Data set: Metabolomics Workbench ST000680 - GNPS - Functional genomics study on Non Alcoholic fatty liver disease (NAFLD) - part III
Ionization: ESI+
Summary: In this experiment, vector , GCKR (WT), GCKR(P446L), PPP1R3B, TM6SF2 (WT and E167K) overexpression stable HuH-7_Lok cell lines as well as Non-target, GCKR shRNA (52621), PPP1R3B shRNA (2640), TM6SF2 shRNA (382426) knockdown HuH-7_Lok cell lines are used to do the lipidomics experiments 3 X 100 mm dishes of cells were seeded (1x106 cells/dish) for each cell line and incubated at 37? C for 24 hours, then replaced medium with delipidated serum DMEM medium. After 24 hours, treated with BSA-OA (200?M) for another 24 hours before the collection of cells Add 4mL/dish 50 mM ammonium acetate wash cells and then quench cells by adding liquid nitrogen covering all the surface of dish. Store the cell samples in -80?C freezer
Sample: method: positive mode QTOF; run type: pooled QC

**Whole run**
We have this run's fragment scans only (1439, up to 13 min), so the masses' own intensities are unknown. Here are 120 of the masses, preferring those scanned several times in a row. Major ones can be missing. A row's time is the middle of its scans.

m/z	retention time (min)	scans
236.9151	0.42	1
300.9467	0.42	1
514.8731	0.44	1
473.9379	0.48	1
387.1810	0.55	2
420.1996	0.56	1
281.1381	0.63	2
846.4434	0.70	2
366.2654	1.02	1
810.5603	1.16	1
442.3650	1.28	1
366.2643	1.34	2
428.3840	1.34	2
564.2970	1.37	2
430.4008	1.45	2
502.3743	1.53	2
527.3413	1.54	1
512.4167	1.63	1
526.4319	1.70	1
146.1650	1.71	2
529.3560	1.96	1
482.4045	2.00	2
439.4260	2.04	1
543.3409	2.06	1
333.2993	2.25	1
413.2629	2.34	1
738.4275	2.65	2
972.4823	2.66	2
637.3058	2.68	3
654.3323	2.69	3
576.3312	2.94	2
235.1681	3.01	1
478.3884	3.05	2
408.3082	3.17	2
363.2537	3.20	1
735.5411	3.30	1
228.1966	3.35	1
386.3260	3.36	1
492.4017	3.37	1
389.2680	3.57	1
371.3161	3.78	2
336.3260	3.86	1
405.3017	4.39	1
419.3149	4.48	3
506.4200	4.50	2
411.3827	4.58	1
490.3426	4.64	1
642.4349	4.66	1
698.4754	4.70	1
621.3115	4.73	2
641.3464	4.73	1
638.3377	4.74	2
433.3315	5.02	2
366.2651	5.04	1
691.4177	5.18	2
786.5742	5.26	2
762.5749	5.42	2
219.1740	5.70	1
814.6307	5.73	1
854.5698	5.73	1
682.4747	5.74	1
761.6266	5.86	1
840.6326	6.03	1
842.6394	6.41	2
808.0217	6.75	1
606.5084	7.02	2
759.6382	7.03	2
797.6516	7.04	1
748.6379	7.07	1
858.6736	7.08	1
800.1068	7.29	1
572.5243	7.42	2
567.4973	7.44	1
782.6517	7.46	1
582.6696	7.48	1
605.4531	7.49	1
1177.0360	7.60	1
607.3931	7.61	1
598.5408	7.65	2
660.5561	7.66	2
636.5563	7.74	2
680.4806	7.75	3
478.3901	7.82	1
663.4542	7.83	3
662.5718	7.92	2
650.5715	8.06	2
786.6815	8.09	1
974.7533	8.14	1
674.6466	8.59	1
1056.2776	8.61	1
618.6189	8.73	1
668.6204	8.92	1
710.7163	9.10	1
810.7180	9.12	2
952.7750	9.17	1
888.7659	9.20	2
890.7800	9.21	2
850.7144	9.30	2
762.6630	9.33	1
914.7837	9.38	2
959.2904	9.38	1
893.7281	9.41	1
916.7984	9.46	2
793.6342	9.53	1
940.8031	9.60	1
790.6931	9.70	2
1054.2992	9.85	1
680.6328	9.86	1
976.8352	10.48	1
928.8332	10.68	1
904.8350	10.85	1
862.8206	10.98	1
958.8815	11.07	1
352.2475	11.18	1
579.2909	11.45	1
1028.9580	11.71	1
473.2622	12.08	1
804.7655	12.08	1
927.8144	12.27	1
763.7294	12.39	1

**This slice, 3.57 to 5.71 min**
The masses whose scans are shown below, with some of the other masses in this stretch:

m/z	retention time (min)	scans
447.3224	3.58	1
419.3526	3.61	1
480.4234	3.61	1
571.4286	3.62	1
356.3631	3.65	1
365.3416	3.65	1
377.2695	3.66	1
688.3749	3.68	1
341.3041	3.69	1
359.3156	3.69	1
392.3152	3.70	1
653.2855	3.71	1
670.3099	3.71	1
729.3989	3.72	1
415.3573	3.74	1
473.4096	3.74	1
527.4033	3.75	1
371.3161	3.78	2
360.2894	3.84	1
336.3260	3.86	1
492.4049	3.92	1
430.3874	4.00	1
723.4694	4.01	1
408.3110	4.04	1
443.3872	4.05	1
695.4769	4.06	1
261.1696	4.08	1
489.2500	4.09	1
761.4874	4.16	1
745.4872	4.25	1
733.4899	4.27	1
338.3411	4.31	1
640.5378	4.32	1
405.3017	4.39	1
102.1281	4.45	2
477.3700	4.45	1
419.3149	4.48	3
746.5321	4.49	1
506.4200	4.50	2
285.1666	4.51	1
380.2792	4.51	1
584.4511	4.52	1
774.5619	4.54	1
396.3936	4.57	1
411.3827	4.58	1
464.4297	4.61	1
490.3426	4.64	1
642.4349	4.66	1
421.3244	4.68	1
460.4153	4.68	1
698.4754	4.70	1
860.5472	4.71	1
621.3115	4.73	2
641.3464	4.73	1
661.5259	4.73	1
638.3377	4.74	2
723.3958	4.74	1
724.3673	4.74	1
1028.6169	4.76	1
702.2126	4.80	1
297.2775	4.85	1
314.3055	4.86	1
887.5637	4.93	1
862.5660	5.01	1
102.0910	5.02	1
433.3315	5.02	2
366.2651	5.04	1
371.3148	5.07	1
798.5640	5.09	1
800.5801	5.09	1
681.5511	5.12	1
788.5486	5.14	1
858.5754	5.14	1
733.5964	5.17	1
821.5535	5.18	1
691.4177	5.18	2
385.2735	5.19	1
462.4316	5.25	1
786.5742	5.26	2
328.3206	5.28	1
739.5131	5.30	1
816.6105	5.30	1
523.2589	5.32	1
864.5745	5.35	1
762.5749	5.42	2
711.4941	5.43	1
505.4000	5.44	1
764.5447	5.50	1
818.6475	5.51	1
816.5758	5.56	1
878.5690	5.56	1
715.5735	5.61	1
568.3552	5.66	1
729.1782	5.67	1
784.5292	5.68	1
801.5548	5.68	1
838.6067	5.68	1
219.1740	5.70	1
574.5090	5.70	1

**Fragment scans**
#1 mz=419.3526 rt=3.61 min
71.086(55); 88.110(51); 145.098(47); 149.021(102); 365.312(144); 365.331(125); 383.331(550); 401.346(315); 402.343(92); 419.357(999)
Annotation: Neutral losses: 2 H2O to 383.331. Fragments with one fitting formula: 71.086 C5H11+.

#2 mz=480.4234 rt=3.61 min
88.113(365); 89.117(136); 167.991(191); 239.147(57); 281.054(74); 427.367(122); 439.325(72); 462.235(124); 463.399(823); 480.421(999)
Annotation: Fragments with one fitting formula: 88.113 C5H14N+. Tentative formulas, best first: C30H58NOS+ 0.13.

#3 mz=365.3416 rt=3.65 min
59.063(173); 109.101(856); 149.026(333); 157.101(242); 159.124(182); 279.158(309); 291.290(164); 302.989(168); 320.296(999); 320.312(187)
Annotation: Ion formula probably C24H45O2+. This scan alone may not settle the call.

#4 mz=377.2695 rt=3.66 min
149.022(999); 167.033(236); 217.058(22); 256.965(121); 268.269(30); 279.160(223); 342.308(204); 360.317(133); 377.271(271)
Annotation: C23H37O4+; most likely C23H36O4 as [M+H]+. No structure assigned. Confidence 0.99. Likely class: Benzene and substituted derivatives.
Peak formulas, by exact mass: m/z 149.022 C8H5O3+ | m/z 167.033 C8H7O4+ | m/z 279.160 C16H23O4+ (C7H14 lost) | m/z 377.271 C23H37O4+ (precursor)
Chance of each structure for C23H36O4 [M+H]+: 2-O-heptan-2-yl 1-O-octyl benzene-1,2-dicarboxylate, CCCCCCCCOC(=O)c1ccccc1C(=O)OC(C)CCCCC 0.21 | CCCCCCCCOC(=O)c1ccccc1C(=O)OC(C)CCC(C)C 0.10 | CCCCCCCCOC(=O)c1ccccc1C(=O)OC(C(C)C)C(C)C 0.05 | 2-pentadecoxycarbonylbenzoic acid, CCCCCCCCCCCCCCCOC(=O)c1ccccc1C(=O)O 0.05 | none of these 0.59

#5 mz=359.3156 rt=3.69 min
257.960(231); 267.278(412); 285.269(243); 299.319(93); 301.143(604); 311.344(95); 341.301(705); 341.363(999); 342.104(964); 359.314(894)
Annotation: The ion is C21H43O4+. This scan alone may not settle the call.

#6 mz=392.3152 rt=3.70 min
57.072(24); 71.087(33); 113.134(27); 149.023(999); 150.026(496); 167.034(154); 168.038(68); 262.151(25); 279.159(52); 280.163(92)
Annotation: Ion formula probably C24H42NO3+. This spectrum alone may not be enough to confirm it. Confidence 0.70.
Peak formulas, by exact mass: m/z 149.023 C8H5O3+

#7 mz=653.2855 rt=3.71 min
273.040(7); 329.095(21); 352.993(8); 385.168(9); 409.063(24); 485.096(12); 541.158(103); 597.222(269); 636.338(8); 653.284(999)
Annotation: Neutral losses: C4H8 to 597.222. Tentative formulas, best first: C29H49O14S+ 0.23.

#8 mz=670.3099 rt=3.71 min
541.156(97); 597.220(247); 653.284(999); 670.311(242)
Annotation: Neutral losses: NH3 to 653.284. Tentative formulas, best first: C32H48NO14+ 0.41; C36H45N3NaO8+ 0.09.

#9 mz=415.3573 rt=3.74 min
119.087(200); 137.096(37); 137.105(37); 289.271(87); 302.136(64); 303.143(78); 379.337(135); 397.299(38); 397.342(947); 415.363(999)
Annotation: Ion formula probably C28H47O2+.

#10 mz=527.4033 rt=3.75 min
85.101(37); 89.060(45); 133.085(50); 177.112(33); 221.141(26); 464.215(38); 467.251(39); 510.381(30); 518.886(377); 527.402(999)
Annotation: Fragments with one fitting formula: 89.060 C4H9O2+, 85.101 C6H13+.

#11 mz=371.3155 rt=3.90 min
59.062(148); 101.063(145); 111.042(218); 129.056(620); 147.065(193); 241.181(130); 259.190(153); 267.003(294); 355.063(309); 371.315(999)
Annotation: The ion is C22H43O4+. This scan alone may not settle the call.

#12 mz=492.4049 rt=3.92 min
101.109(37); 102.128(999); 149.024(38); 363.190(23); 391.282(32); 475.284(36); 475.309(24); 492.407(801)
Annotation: Ion formula probably C30H54NO4+. Confidence 0.81.

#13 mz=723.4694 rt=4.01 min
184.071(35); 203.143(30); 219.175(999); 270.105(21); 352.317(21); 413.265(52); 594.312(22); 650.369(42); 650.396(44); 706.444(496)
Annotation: Neutral losses: NH3 to 706.444. Tentative formulas, best first: C41H63N4O7+ 0.32; C37H69N2NaO8P+ 0.13.

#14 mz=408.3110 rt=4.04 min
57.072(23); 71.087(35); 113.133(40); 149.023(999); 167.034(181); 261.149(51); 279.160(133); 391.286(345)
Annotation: C24H42NO4+; most likely C24H38O4 as [M+NH4]+. No structure assigned. Confidence 0.87. Likely class: Benzene and substituted derivatives.
Peak formulas, by exact mass: m/z 149.023 C8H5O3+ | m/z 167.034 C8H7O4+ | m/z 279.160 C16H23O4+ | m/z 391.286 C24H39O4+ (NH3 lost)

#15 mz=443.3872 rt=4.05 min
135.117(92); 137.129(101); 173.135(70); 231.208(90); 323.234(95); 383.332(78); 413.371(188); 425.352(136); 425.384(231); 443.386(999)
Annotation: Ion formula probably C30H51O2+.

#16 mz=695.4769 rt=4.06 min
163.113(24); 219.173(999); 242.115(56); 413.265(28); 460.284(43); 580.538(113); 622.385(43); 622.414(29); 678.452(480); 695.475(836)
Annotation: Ion formula probably C40H63N4O6+. Confidence 0.67.
Peak formulas, by exact mass: m/z 622.385 C36H52N3O6+ (C4H11N lost) | m/z 678.452 C40H60N3O6+ (NH3 lost) | m/z 695.475 C40H63N4O6+ (precursor)

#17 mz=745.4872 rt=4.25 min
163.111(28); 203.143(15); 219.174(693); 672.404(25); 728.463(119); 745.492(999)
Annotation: [M+NH4]+ of C44H61N3O6; best candidate, uncertain: CC(C)(C)c1cc(Cn2c(=O)n(Cc3cc(C(C)(C)C)c(O)c(C(C)(C)C)c3)c(=O)n(Cc3cc(C(C)(C)C)c(O)c(C(C)(C)C)c3)c2=O)ccc1O. Confidence 0.67.
Peak formulas, by exact mass: m/z 163.111 C11H15O+ | m/z 219.174 C15H23O+ | m/z 728.463 C44H62N3O6+ (NH3 lost) | m/z 745.492 C44H65N4O6+ (precursor)
Chance of each structure for C44H61N3O6 [M+NH4]+: CC(C)(C)c1cc(Cn2c(=O)n(Cc3cc(C(C)(C)C)c(O)c(C(C)(C)C)c3)c(=O)n(Cc3cc(C(C)(C)C)c(O)c(C(C)(C)C)c3)c2=O)ccc1O 0.67 | none of these 0.33

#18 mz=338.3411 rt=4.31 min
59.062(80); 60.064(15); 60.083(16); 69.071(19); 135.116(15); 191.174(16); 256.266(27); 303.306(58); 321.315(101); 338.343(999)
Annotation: Likely the lipid FA 22:1 amide (C22H43NO, [M+H]+).

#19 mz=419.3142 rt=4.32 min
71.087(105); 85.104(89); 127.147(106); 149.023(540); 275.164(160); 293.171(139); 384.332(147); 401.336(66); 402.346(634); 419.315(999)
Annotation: C26H43O4+; most likely C26H42O4 as [M+H]+. No structure assigned.

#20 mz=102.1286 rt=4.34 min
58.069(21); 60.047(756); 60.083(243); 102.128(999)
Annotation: Ion formula probably C6H16N+.

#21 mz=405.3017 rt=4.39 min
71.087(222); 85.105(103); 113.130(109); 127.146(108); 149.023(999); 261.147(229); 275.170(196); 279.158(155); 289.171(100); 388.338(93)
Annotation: Tentative formulas, best first: C25H41O4+ 0.13.

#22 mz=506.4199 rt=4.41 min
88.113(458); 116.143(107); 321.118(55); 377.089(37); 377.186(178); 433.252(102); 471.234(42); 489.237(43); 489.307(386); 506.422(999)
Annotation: Fragments with one fitting formula: 116.143 C7H18N+, 88.113 C5H14N+.

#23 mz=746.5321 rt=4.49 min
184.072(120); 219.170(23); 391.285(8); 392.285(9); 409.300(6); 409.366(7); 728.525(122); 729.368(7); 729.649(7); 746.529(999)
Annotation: Likely the lipid PC 32:2;O (C40H76NO9P, [M+H]+). Confidence 0.72.
Peak formulas, by exact mass: m/z 184.072 C5H15NO4P+ | m/z 391.285 C24H39O4+ | m/z 409.366 C26H49O3+ | m/z 728.525 C40H75NO8P+ (H2O lost) | m/z 746.529 C40H77NO9P+ (precursor)

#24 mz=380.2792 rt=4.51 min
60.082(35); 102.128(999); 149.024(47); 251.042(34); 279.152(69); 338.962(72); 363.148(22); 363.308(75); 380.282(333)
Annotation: Tentative formulas, best first: C22H38NO4+ 0.67. Top candidate: [M+H]+ of C22H37NO4. If C22H38NO4+: fragments: 149.024 C8H5O3+, 102.128 C6H16N+.

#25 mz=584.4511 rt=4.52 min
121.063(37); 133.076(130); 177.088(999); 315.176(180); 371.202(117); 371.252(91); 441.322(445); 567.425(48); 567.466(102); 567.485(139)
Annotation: The ion is C33H62NO7+. This scan alone may not settle the call.

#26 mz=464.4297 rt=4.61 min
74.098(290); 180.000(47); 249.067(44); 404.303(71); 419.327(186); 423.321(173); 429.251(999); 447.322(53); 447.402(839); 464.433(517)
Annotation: Ion formula probably C26H58NO5+. This scan alone may not settle the call.

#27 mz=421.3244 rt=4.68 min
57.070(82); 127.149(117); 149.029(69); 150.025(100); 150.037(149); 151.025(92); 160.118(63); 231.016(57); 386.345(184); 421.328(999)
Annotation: Fragments with one fitting formula: 127.149 C9H19+, 57.070 C4H9+.

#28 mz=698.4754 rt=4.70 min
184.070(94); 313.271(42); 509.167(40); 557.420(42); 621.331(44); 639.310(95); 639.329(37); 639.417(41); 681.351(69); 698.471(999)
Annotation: Ion formula probably C38H69NO8P+.

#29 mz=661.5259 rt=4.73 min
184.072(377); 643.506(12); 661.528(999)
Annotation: C36H74N2O6P+; most likely C36H73N2O6P as [M+H]+. No structure assigned. This scan alone may not settle the call. Confidence 0.74.
Peak formulas, by exact mass: m/z 184.072 C5H15NO4P+ | m/z 661.528 C36H74N2O6P+ (precursor)

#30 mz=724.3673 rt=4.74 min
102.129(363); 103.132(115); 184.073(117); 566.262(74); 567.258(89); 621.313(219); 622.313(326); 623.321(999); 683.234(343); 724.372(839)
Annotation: Fragments with one fitting formula: 102.129 C6H16N+.

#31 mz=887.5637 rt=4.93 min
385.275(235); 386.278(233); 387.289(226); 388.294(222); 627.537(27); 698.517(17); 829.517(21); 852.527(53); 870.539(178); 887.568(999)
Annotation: Ion formula probably C50H81NO10P+.

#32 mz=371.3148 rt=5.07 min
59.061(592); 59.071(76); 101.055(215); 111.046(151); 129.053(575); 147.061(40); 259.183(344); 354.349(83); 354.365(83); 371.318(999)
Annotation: The ion is C22H43O4+. This scan alone may not settle the call.

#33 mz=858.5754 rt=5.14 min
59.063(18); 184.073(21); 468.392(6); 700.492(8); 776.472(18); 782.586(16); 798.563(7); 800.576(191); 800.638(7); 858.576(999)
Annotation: Ion formula probably C50H76N5O7+. This ion alone may not settle the call. Confidence 0.53.
Peak formulas, by exact mass: m/z 800.576 C49H76N4O5+• | m/z 858.576 C50H76N5O7+ (precursor)

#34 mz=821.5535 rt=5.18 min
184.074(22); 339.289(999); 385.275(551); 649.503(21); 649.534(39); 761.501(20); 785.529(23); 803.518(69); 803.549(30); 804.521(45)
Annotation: Ion formula probably C43H82O12P+. Confidence 0.56.
Peak formulas, by exact mass: m/z 339.289 C21H39O3+ | m/z 385.275 C25H37O3+

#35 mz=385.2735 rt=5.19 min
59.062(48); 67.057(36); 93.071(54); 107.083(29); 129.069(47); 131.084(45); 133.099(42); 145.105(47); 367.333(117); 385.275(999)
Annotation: Ion formula probably C25H37O3+. This spectrum alone may not be enough to confirm it.

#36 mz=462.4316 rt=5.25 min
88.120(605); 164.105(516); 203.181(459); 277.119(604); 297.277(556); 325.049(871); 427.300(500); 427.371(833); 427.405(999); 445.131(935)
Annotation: Ion formula probably C30H56NO2+. This scan alone may not settle the call.

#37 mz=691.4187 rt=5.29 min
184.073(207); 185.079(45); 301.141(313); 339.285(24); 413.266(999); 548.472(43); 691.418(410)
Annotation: C40H60NaO8+; most likely C40H60O8 as [M+Na]+. No structure assigned. Confidence 0.75.

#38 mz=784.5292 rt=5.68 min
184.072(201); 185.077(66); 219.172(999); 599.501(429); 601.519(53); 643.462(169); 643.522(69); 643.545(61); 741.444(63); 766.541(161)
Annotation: Ion formula probably C48H70N3O6+. This scan alone may not settle the call. Confidence 0.73.
Peak formulas, by exact mass: m/z 184.072 C7H10N3O3+ | m/z 219.172 C13H21N3+• | m/z 643.462 C45H59N2O+ | m/z 643.522 C43H67N2O2+
Chance of each structure for C48H69N3O6 [M+H]+: Irganox 3114, CC(C)(C)c1cc(Cn2c(=O)n(Cc3cc(C(C)(C)C)c(O)c(C(C)(C)C)c3)c(=O)n(Cc3cc(C(C)(C)C)c(O)c(C(C)(C)C)c3)c2=O)cc(C(C)(C)C)c1O 0.29 | none of these 0.71

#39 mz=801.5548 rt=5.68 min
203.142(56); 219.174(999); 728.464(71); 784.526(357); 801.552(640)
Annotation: [M+NH4]+ of C48H69N3O6; best candidate, uncertain: Irganox 3114, CC(C)(C)c1cc(Cn2c(=O)n(Cc3cc(C(C)(C)C)c(O)c(C(C)(C)C)c3)c(=O)n(Cc3cc(C(C)(C)C)c(O)c(C(C)(C)C)c3)c2=O)cc(C(C)(C)C)c1O. Confidence 0.66.
Peak formulas, by exact mass: m/z 203.142 C14H19O+ | m/z 219.174 C15H23O+ | m/z 728.464 C44H62N3O6+ (C4H11N lost) | m/z 784.526 C48H70N3O6+ (NH3 lost) | m/z 801.552 C48H73N4O6+ (precursor)
Chance of each structure for C48H69N3O6 [M+NH4]+: Irganox 3114, CC(C)(C)c1cc(Cn2c(=O)n(Cc3cc(C(C)(C)C)c(O)c(C(C)(C)C)c3)c(=O)n(Cc3cc(C(C)(C)C)c(O)c(C(C)(C)C)c3)c2=O)cc(C(C)(C)C)c1O 0.66 | none of these 0.34

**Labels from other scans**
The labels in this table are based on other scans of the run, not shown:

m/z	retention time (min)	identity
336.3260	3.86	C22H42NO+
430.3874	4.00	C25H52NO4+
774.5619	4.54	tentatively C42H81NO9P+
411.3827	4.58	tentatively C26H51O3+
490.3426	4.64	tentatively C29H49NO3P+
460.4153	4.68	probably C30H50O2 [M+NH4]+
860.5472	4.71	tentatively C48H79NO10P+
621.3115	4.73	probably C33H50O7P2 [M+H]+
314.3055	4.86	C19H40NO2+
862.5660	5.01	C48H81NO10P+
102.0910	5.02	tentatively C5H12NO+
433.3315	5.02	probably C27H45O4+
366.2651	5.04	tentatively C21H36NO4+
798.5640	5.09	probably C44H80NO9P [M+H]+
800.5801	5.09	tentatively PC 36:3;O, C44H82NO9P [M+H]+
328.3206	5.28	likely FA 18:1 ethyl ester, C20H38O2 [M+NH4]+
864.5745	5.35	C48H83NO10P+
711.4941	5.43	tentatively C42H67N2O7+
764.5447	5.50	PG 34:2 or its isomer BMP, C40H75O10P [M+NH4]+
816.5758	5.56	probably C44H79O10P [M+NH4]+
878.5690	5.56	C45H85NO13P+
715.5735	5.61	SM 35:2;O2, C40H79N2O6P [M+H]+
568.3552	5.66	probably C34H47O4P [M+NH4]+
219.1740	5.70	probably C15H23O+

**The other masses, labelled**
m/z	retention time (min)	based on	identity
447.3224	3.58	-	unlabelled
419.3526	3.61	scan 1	unlabelled
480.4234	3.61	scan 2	unlabelled
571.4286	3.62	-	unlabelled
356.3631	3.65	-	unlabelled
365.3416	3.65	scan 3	tentatively C24H45O2+
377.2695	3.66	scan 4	probably C23H36O4 [M+H]+
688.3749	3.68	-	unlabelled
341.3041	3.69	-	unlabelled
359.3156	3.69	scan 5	probably C21H43O4+
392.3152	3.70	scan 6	tentatively C24H42NO3+
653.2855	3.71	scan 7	unlabelled
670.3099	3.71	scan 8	unlabelled
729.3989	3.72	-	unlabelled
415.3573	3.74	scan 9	tentatively C28H47O2+
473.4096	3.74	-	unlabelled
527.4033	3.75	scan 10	unlabelled
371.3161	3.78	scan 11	probably C22H43O4+
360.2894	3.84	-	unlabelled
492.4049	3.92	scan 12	tentatively C30H54NO4+
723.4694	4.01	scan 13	unlabelled
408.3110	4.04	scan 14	probably C24H38O4 [M+NH4]+
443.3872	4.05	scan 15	tentatively C30H51O2+
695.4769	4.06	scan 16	tentatively C40H63N4O6+
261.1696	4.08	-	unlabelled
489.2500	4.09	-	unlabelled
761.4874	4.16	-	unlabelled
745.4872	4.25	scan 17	tentatively CC(C)(C)c1cc(Cn2c(=O)n(Cc3cc(C(C)(C)C)c(O)c(C(C)(C)C)c3)c(=O)n(Cc3cc(C(C)(C)C)c(O)c(C(C)(C)C)c3)c2=O)ccc1O, C44H61N3O6 [M+NH4]+, usually a lab contaminant
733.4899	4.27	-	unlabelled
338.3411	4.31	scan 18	likely FA 22:1 amide, C22H43NO [M+H]+, usually a lab contaminant
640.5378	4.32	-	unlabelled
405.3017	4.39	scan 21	unlabelled
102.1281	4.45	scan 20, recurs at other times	tentatively C6H16N+ (perhaps background, or a peak's tail)
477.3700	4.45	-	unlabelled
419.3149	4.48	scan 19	probably C26H42O4 [M+H]+
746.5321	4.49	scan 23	likely PC 32:2;O, C40H76NO9P [M+H]+
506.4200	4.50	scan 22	unlabelled
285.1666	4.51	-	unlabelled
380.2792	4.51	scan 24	unlabelled
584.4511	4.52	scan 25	probably C33H62NO7+
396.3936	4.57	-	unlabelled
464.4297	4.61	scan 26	tentatively C26H58NO5+
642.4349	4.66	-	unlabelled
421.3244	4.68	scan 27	unlabelled
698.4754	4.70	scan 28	tentatively C38H69NO8P+
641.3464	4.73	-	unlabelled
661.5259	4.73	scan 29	probably C36H73N2O6P [M+H]+
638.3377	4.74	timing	probably [M+NH4]+ of the molecule that gives 621.3115 (C33H50O7P2)
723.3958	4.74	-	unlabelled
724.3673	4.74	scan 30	unlabelled
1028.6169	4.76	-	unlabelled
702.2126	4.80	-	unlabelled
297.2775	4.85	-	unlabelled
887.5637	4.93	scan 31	perhaps an isotope peak of C50H81NO10P+
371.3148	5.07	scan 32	probably C22H43O4+
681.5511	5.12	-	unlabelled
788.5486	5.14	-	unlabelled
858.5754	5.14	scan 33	tentatively C50H76N5O7+
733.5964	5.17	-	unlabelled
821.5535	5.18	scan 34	tentatively C43H82O12P+
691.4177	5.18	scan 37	probably C40H60O8 [M+Na]+
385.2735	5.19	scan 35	tentatively C25H37O3+
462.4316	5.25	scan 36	tentatively C30H56NO2+
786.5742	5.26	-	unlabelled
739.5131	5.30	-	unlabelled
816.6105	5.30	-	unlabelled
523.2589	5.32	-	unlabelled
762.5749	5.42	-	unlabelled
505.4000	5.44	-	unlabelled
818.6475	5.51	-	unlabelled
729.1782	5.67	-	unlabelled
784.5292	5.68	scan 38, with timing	probably [M+H]+ of the molecule that gives 801.5548 (tentatively Irganox 3114), usually a lab contaminant
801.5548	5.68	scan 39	tentatively Irganox 3114, C48H69N3O6 [M+NH4]+, usually a lab contaminant
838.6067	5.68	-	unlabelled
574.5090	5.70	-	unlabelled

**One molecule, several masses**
- At 4.73 min, 2 masses probably come from one molecule, C33H50O7P2: 621.3115 [M+H]+ and 638.3377 [M+NH4]+.
- At 5.68 min, 2 masses probably come from one molecule, tentatively Irganox 3114 (C48H69N3O6), usually a lab contaminant: 801.5548 [M+NH4]+ and 784.5292 [M+H]+.